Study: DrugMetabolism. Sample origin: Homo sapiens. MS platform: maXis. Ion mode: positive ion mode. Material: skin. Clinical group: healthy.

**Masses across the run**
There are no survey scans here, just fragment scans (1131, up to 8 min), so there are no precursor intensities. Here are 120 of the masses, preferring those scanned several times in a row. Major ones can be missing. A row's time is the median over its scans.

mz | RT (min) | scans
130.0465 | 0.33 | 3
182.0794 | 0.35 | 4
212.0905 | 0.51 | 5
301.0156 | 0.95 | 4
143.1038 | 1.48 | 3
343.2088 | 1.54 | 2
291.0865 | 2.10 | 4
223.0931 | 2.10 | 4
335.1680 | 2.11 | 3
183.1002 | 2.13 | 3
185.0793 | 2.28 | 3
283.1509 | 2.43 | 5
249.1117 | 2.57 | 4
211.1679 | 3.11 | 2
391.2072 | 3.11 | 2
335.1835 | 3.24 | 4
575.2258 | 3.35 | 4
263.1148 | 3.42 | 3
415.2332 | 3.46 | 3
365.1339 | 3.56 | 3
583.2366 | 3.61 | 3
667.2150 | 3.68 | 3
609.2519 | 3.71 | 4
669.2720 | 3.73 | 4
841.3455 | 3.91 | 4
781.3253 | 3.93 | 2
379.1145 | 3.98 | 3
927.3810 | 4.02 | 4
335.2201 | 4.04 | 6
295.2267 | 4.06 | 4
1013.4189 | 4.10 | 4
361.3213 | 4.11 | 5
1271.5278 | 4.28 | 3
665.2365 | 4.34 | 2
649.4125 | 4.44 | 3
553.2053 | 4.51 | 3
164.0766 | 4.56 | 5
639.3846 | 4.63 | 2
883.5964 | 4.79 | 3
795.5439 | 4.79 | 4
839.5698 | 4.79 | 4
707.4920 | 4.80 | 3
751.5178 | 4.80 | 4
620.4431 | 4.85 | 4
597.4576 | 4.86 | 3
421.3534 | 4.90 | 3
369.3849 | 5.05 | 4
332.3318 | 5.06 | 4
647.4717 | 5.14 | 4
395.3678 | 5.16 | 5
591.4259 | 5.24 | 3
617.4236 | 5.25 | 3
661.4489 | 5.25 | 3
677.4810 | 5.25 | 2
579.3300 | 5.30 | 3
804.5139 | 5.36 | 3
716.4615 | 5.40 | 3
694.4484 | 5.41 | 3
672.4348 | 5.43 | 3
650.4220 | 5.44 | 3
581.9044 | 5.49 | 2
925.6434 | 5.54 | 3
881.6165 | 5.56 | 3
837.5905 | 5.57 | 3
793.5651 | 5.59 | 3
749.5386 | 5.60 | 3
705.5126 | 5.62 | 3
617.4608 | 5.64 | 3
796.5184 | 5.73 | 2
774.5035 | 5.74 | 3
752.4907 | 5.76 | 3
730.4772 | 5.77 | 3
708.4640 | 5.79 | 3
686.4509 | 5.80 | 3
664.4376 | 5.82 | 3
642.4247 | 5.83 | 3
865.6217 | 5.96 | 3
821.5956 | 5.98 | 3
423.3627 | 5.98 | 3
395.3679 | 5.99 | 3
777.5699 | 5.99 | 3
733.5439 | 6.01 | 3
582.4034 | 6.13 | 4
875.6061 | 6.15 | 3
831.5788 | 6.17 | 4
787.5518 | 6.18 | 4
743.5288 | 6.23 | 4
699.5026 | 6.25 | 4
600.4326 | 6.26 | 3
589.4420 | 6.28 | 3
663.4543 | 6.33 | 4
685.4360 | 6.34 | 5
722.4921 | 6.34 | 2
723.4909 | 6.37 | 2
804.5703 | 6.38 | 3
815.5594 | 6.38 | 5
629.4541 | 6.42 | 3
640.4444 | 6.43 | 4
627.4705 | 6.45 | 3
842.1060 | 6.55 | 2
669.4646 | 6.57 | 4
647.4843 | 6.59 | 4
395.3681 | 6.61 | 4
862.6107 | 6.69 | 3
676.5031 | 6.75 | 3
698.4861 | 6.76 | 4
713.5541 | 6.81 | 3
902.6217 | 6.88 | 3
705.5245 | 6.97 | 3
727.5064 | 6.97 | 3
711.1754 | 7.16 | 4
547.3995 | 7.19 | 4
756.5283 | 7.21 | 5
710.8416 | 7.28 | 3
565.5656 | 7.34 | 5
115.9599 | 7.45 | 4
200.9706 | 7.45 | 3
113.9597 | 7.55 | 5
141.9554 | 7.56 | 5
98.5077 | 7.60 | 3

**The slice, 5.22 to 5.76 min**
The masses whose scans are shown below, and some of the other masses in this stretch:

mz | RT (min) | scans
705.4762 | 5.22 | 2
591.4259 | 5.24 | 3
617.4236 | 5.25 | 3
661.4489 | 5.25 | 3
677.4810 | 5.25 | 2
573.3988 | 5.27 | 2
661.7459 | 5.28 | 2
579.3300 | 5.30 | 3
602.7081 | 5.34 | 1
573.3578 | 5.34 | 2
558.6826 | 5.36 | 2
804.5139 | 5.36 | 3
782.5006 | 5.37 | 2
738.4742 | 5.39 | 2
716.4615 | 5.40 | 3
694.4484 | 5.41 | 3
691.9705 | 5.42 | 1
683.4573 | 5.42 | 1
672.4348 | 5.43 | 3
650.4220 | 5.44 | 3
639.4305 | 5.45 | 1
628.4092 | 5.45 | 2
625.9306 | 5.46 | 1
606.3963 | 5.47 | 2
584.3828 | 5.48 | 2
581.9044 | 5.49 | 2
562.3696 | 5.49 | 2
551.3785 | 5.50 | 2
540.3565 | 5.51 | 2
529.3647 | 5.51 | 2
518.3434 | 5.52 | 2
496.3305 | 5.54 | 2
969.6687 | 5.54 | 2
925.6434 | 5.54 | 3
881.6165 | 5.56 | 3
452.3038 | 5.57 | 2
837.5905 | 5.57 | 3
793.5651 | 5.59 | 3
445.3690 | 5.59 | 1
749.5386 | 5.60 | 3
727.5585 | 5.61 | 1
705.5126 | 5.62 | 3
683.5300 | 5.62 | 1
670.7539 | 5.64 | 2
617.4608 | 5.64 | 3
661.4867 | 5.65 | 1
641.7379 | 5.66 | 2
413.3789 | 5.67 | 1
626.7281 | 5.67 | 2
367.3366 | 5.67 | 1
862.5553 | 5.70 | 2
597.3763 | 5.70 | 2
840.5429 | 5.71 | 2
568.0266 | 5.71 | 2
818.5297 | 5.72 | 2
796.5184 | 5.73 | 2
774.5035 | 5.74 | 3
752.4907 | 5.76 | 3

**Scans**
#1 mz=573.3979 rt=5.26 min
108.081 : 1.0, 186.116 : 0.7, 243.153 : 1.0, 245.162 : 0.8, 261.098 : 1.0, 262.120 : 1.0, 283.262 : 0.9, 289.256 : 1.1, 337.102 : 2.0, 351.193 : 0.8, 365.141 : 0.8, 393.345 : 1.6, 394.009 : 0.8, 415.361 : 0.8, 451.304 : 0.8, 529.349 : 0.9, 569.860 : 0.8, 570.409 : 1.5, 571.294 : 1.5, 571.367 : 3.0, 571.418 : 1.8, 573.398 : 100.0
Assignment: Fragments with one fitting formula: 108.081 C7H10N+. No confident formula. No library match.

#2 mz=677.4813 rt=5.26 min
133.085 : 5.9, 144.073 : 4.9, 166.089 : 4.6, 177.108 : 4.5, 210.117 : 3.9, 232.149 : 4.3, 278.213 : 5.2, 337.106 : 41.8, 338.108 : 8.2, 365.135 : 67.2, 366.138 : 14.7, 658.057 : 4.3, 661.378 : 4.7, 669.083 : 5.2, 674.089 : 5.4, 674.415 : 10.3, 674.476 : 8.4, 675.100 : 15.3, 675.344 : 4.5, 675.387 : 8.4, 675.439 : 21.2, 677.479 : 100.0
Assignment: Best ion formula, uncertain: C34H70NaO11+. Another ion of the same compound would help confirm this.

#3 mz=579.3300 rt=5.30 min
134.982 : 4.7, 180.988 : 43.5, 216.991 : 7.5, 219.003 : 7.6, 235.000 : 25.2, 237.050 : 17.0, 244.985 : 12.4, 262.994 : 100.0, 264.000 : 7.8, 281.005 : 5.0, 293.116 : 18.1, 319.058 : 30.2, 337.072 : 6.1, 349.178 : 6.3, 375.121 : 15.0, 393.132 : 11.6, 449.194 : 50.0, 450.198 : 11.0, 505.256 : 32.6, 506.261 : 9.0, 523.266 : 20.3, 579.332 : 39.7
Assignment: Best ion formula, uncertain: C28H52O10P+. Estimated probability 0.67.
Peaks: m/z 134.982 C3H4O4P+ | m/z 180.988 C4H6O6P+ | m/z 216.991 C7H6O6P+ | m/z 219.003 C7H8O6P+ | m/z 237.050 C8H14O6P+ | m/z 244.985 C8H6O7P+ | m/z 349.178 C16H30O6P+ | m/z 393.132 C16H26O9P+ | m/z 449.194 C20H34O9P+ | m/z 505.256 C24H42O9P+ (C4H10O lost) | m/z 523.266 C24H44O10P+ (C4H8 lost) | m/z 579.332 precursor

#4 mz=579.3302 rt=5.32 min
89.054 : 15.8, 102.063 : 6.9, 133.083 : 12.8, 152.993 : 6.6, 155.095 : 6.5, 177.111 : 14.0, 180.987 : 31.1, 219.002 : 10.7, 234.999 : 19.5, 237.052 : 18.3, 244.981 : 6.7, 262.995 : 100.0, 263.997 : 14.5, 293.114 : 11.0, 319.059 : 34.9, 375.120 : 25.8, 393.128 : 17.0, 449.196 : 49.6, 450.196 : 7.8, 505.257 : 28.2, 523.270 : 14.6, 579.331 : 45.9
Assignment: Best ion formula, uncertain: C28H52O10P+. Estimated probability 0.67.
Peaks: m/z 152.993 C3H6O5P+ | m/z 177.111 C8H17O4+ | m/z 219.002 C7H8O6P+ | m/z 244.981 C8H6O7P+ | m/z 393.128 C16H26O9P+ | m/z 449.196 C20H34O9P+ | m/z 505.257 C24H42O9P+ (C4H10O lost) | m/z 523.270 C24H44O10P+ (C4H8 lost) | m/z 579.331 precursor

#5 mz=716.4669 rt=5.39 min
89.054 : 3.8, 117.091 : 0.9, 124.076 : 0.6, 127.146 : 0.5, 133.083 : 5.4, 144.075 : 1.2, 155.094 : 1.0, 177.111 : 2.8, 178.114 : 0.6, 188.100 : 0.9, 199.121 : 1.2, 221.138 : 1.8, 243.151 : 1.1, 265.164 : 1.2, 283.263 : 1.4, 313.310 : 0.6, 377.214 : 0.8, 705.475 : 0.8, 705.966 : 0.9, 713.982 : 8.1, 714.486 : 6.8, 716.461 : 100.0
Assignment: Best ion formula, uncertain: C34H70NO12S+. This scan alone may not settle the call.

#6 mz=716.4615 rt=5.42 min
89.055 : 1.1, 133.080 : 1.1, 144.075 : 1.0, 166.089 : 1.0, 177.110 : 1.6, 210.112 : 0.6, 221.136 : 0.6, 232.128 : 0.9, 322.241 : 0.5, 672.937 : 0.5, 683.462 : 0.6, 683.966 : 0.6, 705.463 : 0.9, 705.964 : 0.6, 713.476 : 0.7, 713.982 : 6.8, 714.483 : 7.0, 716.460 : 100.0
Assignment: Best ion formula, uncertain: C34H70NO12S+. This scan alone may not settle the call.

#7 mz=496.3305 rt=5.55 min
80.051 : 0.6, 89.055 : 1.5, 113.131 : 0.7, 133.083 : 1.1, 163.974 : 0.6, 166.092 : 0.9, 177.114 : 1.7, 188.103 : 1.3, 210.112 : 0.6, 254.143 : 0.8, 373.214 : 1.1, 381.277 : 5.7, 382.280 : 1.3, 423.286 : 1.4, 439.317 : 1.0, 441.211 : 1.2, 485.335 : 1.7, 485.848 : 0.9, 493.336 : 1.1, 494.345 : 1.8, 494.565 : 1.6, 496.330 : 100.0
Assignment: Best ion formula, uncertain: C27H46NO7+. This spectrum alone may not be enough to confirm it.

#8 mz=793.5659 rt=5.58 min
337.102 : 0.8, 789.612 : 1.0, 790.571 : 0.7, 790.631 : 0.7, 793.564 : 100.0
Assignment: Composition C40H82NaO13+; not identified further. Another ion of the same compound would help confirm this.

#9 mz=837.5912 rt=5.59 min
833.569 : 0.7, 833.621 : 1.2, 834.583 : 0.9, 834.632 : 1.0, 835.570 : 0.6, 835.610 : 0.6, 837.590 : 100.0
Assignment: Best ion formula, uncertain: C42H86NaO14+. Another ion of the same compound would help confirm this.

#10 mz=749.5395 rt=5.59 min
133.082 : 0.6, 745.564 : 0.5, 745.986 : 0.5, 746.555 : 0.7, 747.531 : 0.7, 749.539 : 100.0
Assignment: Composition C38H78NaO12+; not identified further. Another ion of the same compound would help confirm this.

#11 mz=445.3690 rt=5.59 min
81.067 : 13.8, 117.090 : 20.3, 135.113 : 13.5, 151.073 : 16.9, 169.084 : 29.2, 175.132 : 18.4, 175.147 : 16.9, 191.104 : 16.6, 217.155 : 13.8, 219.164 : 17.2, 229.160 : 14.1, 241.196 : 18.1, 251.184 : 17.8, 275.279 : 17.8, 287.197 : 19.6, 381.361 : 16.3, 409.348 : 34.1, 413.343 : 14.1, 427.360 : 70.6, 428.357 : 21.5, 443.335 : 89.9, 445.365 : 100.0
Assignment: Composition C29H49O3+; not identified further. This scan alone may not settle the call.

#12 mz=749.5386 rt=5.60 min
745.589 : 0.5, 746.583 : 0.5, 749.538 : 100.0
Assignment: Best ion formula, uncertain: C38H78NaO12+. Another ion of the same compound would help confirm this.

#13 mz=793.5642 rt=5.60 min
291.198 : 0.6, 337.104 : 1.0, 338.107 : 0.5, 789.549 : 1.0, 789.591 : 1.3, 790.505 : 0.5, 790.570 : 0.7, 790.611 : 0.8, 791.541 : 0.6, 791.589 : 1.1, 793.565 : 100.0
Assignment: Composition C40H82NaO13+; not identified further. Another ion of the same compound would help confirm this.

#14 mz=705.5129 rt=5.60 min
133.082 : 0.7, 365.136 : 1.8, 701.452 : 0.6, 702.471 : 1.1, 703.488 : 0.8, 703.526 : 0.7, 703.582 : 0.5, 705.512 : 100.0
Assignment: Best ion formula, uncertain: C36H74NaO11+. Another ion of the same compound would help confirm this.

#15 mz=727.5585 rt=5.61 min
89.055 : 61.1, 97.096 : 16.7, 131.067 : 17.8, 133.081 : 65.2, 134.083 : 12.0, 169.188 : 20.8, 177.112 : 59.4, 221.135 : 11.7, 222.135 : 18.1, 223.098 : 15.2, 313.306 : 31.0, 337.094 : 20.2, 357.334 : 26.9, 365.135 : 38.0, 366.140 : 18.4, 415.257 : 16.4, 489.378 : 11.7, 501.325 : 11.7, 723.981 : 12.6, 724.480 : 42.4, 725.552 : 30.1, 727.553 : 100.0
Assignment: Best ion formula, uncertain: C38H79O12+. This scan alone may not settle the call.

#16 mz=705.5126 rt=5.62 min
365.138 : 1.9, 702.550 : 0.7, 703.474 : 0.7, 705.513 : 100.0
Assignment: Best ion formula, uncertain: C36H74NaO11+. Another ion of the same compound would help confirm this.

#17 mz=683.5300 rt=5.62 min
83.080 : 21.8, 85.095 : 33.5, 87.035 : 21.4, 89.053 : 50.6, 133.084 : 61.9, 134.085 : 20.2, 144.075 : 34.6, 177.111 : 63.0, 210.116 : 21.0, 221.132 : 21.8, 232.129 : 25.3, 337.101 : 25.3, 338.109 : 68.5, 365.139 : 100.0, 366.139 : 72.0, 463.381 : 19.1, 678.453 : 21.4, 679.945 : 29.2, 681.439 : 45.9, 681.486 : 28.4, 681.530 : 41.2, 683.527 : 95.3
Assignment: Best ion formula, uncertain: C36H75O11+.

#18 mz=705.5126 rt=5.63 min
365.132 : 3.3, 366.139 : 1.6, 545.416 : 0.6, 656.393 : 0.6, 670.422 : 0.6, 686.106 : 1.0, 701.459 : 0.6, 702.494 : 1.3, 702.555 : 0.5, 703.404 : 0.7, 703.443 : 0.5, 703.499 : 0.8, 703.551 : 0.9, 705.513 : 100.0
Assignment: Best ion formula, uncertain: C36H74NaO11+. Another ion of the same compound would help confirm this.

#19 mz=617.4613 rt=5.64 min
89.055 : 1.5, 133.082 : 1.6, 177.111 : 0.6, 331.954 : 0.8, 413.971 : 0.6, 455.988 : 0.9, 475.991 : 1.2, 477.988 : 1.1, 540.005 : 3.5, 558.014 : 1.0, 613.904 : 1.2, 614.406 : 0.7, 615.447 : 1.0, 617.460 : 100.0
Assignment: Best ion formula, uncertain: C32H66NaO9+. Another ion of the same compound would help confirm this.

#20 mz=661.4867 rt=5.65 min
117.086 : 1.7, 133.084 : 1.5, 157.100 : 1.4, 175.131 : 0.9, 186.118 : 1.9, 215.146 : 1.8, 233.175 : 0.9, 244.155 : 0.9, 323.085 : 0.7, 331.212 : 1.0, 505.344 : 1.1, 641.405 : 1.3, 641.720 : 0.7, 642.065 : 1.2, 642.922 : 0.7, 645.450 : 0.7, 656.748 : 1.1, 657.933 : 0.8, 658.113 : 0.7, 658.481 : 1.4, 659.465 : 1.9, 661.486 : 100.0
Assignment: Composition C34H70NaO10+; not identified further. Another ion of the same compound would help confirm this.

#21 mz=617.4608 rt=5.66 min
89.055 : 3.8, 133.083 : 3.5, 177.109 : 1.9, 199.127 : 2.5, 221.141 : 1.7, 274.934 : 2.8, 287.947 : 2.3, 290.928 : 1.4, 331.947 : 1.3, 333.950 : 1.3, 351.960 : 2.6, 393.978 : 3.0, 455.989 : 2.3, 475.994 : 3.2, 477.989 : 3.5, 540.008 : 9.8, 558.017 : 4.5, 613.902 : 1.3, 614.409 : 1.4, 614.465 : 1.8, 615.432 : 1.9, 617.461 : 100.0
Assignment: Composition C32H66NaO9+; not identified further. Another ion of the same compound would help confirm this.

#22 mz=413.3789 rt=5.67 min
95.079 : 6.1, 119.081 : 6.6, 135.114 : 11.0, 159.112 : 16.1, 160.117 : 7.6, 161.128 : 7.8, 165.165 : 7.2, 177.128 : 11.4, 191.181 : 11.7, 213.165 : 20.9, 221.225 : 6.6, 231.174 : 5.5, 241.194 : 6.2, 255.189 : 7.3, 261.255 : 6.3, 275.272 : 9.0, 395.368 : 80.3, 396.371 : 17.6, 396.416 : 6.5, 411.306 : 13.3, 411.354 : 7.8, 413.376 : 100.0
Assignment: Best ion formula, uncertain: C29H49O+. Estimated probability 0.88.
Peaks: m/z 177.128 C12H17O+ | m/z 191.181 C14H23+ | m/z 221.225 C16H29+ | m/z 231.174 C16H23O+ | m/z 241.194 C18H25+ | m/z 261.255 C19H33+ | m/z 275.272 C20H35+ | m/z 395.368 C29H47+ (H2O lost) | m/z 413.376 precursor
Ranked candidates for C29H48O [M+H]+: 4,4-dimethyl-8,14-cholestadien-3beta-ol, CC(C)CCCC(C)C1CC=C2C3=C(CCC21C)C1(C)CCC(O)C(C)(C)C1CC3, p=14% | 4,4-dimethyl-5alpha-cholesta-8,24-dien-3beta-ol, CC(C)=CCCC(C)C1CCC2C3=C(CCC21C)C1(C)CCC(O)C(C)(C)C1CC3, p=7% | C=CC1CC(O)CC2=CCC3C4CCC(C(C)CCCC(C)C)C4(C)CCC3C21C, p=4% | CC(C)CCCC(C)C1CCC2C3=CC=C4CCC(O)CCC4(C)C(CCC21C)C3, p=3% | not listed, p=72%

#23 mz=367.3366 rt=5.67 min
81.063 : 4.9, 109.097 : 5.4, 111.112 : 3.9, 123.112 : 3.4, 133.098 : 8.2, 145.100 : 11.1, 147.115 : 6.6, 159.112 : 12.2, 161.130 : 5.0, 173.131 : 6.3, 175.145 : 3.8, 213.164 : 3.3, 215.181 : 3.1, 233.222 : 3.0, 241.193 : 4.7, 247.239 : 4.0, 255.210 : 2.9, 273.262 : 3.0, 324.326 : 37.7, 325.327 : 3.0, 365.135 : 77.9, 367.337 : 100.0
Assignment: Best ion formula, uncertain: C27H43+. This scan alone may not settle the call.

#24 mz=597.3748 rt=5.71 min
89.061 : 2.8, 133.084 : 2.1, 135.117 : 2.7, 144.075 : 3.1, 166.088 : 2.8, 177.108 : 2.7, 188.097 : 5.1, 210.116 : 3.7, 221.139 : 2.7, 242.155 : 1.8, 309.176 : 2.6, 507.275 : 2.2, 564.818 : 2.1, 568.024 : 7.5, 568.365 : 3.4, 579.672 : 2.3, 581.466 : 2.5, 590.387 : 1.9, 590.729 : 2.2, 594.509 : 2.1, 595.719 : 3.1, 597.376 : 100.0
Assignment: Fragments with one fitting formula: 135.117 C10H15+, 89.061 C4H9O2+. No confident formula. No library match.

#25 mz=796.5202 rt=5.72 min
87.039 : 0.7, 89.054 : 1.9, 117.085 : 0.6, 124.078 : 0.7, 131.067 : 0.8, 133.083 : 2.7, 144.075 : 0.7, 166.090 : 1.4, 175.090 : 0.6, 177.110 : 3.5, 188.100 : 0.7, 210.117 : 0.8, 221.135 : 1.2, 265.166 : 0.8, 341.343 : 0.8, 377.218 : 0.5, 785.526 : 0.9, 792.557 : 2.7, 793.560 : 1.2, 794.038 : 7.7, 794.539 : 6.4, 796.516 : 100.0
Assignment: Best ion formula, uncertain: C45H76NNaO7P+. Another ion of the same compound would help confirm this.

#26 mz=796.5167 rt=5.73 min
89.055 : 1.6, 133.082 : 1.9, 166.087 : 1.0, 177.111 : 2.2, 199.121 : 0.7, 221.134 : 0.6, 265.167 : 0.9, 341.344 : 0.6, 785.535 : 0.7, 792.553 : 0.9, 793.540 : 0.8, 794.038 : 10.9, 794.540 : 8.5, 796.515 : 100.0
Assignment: Best ion formula, uncertain: C45H76NNaO7P+. Another ion of the same compound would help confirm this.

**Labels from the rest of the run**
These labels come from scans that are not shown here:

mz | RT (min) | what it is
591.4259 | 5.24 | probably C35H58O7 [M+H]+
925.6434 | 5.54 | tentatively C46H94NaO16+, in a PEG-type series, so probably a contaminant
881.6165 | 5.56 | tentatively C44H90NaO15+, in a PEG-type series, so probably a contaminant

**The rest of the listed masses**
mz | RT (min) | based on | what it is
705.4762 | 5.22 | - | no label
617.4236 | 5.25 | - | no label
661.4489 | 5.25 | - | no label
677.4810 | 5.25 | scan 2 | tentatively C34H70NaO11+
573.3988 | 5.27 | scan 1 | no label
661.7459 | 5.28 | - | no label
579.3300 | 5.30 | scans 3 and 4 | tentatively C28H52O10P+
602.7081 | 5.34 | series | probably an ethoxylated polymer, in a series 44.026 Da apart in neutral mass
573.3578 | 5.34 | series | probably an ethoxylated polymer, in a series 44.026 Da apart in neutral mass
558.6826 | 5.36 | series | probably an ethoxylated polymer, in a series 44.026 Da apart in neutral mass
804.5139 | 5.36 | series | probably an ethoxylated polymer, in a series 44.026 Da apart in neutral mass
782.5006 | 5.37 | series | probably an ethoxylated polymer, in a series 44.026 Da apart in neutral mass
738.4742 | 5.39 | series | probably an ethoxylated polymer, in a series 44.026 Da apart in neutral mass
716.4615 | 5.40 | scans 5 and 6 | tentatively C34H70NO12S+, in a PEG-type series, so probably a contaminant
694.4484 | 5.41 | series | probably an ethoxylated polymer, in a series 44.026 Da apart in neutral mass
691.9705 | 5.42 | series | probably an ethoxylated polymer, in a series 44.026 Da apart in neutral mass
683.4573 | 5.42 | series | probably an ethoxylated polymer, in a series 44.026 Da apart in neutral mass
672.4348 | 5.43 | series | probably an ethoxylated polymer, in a series 44.026 Da apart in neutral mass
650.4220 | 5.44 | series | probably an ethoxylated polymer, in a series 44.026 Da apart in neutral mass
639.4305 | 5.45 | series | probably an ethoxylated polymer, in a series 44.026 Da apart in neutral mass
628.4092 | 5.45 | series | probably an ethoxylated polymer, in a series 44.026 Da apart in neutral mass
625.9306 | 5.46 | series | probably an ethoxylated polymer, in a series 44.026 Da apart in neutral mass
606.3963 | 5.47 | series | probably an ethoxylated polymer, in a series 44.026 Da apart in neutral mass
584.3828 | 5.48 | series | probably an ethoxylated polymer, in a series 44.026 Da apart in neutral mass
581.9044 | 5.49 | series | probably an ethoxylated polymer, in a series 44.026 Da apart in neutral mass
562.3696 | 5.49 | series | probably an ethoxylated polymer, in a series 44.026 Da apart in neutral mass
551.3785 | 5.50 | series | probably an ethoxylated polymer, in a series 44.026 Da apart in neutral mass
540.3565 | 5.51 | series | probably an ethoxylated polymer, in a series 44.026 Da apart in neutral mass
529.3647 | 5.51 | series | probably an ethoxylated polymer, in a series 44.026 Da apart in neutral mass
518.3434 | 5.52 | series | probably an ethoxylated polymer, in a series 44.026 Da apart in neutral mass
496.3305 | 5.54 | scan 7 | tentatively C27H46NO7+, in a PEG-type series, so probably a contaminant
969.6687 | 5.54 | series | probably an ethoxylated polymer, in a series 44.026 Da apart in neutral mass
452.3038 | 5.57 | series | probably an ethoxylated polymer, in a series 44.026 Da apart in neutral mass
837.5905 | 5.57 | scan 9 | tentatively C42H86NaO14+, in a PEG-type series, so probably a contaminant
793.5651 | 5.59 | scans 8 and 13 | probably C40H82NaO13+, in a PEG-type series, so probably a contaminant
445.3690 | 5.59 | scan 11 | probably C29H49O3+
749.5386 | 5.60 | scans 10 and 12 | probably C38H78NaO12+, in a PEG-type series, so probably a contaminant
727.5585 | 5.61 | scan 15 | tentatively C38H79O12+
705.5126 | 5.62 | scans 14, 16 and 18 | tentatively C36H74NaO11+, in a PEG-type series, so probably a contaminant
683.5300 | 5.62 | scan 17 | tentatively C36H75O11+
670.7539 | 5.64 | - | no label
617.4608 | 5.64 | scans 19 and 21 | tentatively C32H66NaO9+, in a PEG-type series, so probably a contaminant
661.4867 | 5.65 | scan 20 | probably C34H70NaO10+, in a PEG-type series, so probably a contaminant
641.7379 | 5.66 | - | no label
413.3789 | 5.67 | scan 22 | tentatively C29H49O+
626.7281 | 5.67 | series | probably an ethoxylated polymer, in a series 44.026 Da apart in neutral mass
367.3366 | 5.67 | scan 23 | tentatively C27H43+
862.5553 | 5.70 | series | probably an ethoxylated polymer, in a series 44.026 Da apart in neutral mass
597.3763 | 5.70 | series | probably an ethoxylated polymer, in a series 44.026 Da apart in neutral mass
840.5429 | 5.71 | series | probably an ethoxylated polymer, in a series 44.026 Da apart in neutral mass
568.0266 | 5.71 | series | probably an ethoxylated polymer, in a series 44.026 Da apart in neutral mass
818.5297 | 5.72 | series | probably an ethoxylated polymer, in a series 44.026 Da apart in neutral mass
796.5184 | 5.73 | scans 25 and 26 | tentatively C45H76NNaO7P+, in a PEG-type series, so probably a contaminant
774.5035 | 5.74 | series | probably an ethoxylated polymer, in a series 44.026 Da apart in neutral mass
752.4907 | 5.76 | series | probably an ethoxylated polymer, in a series 44.026 Da apart in neutral mass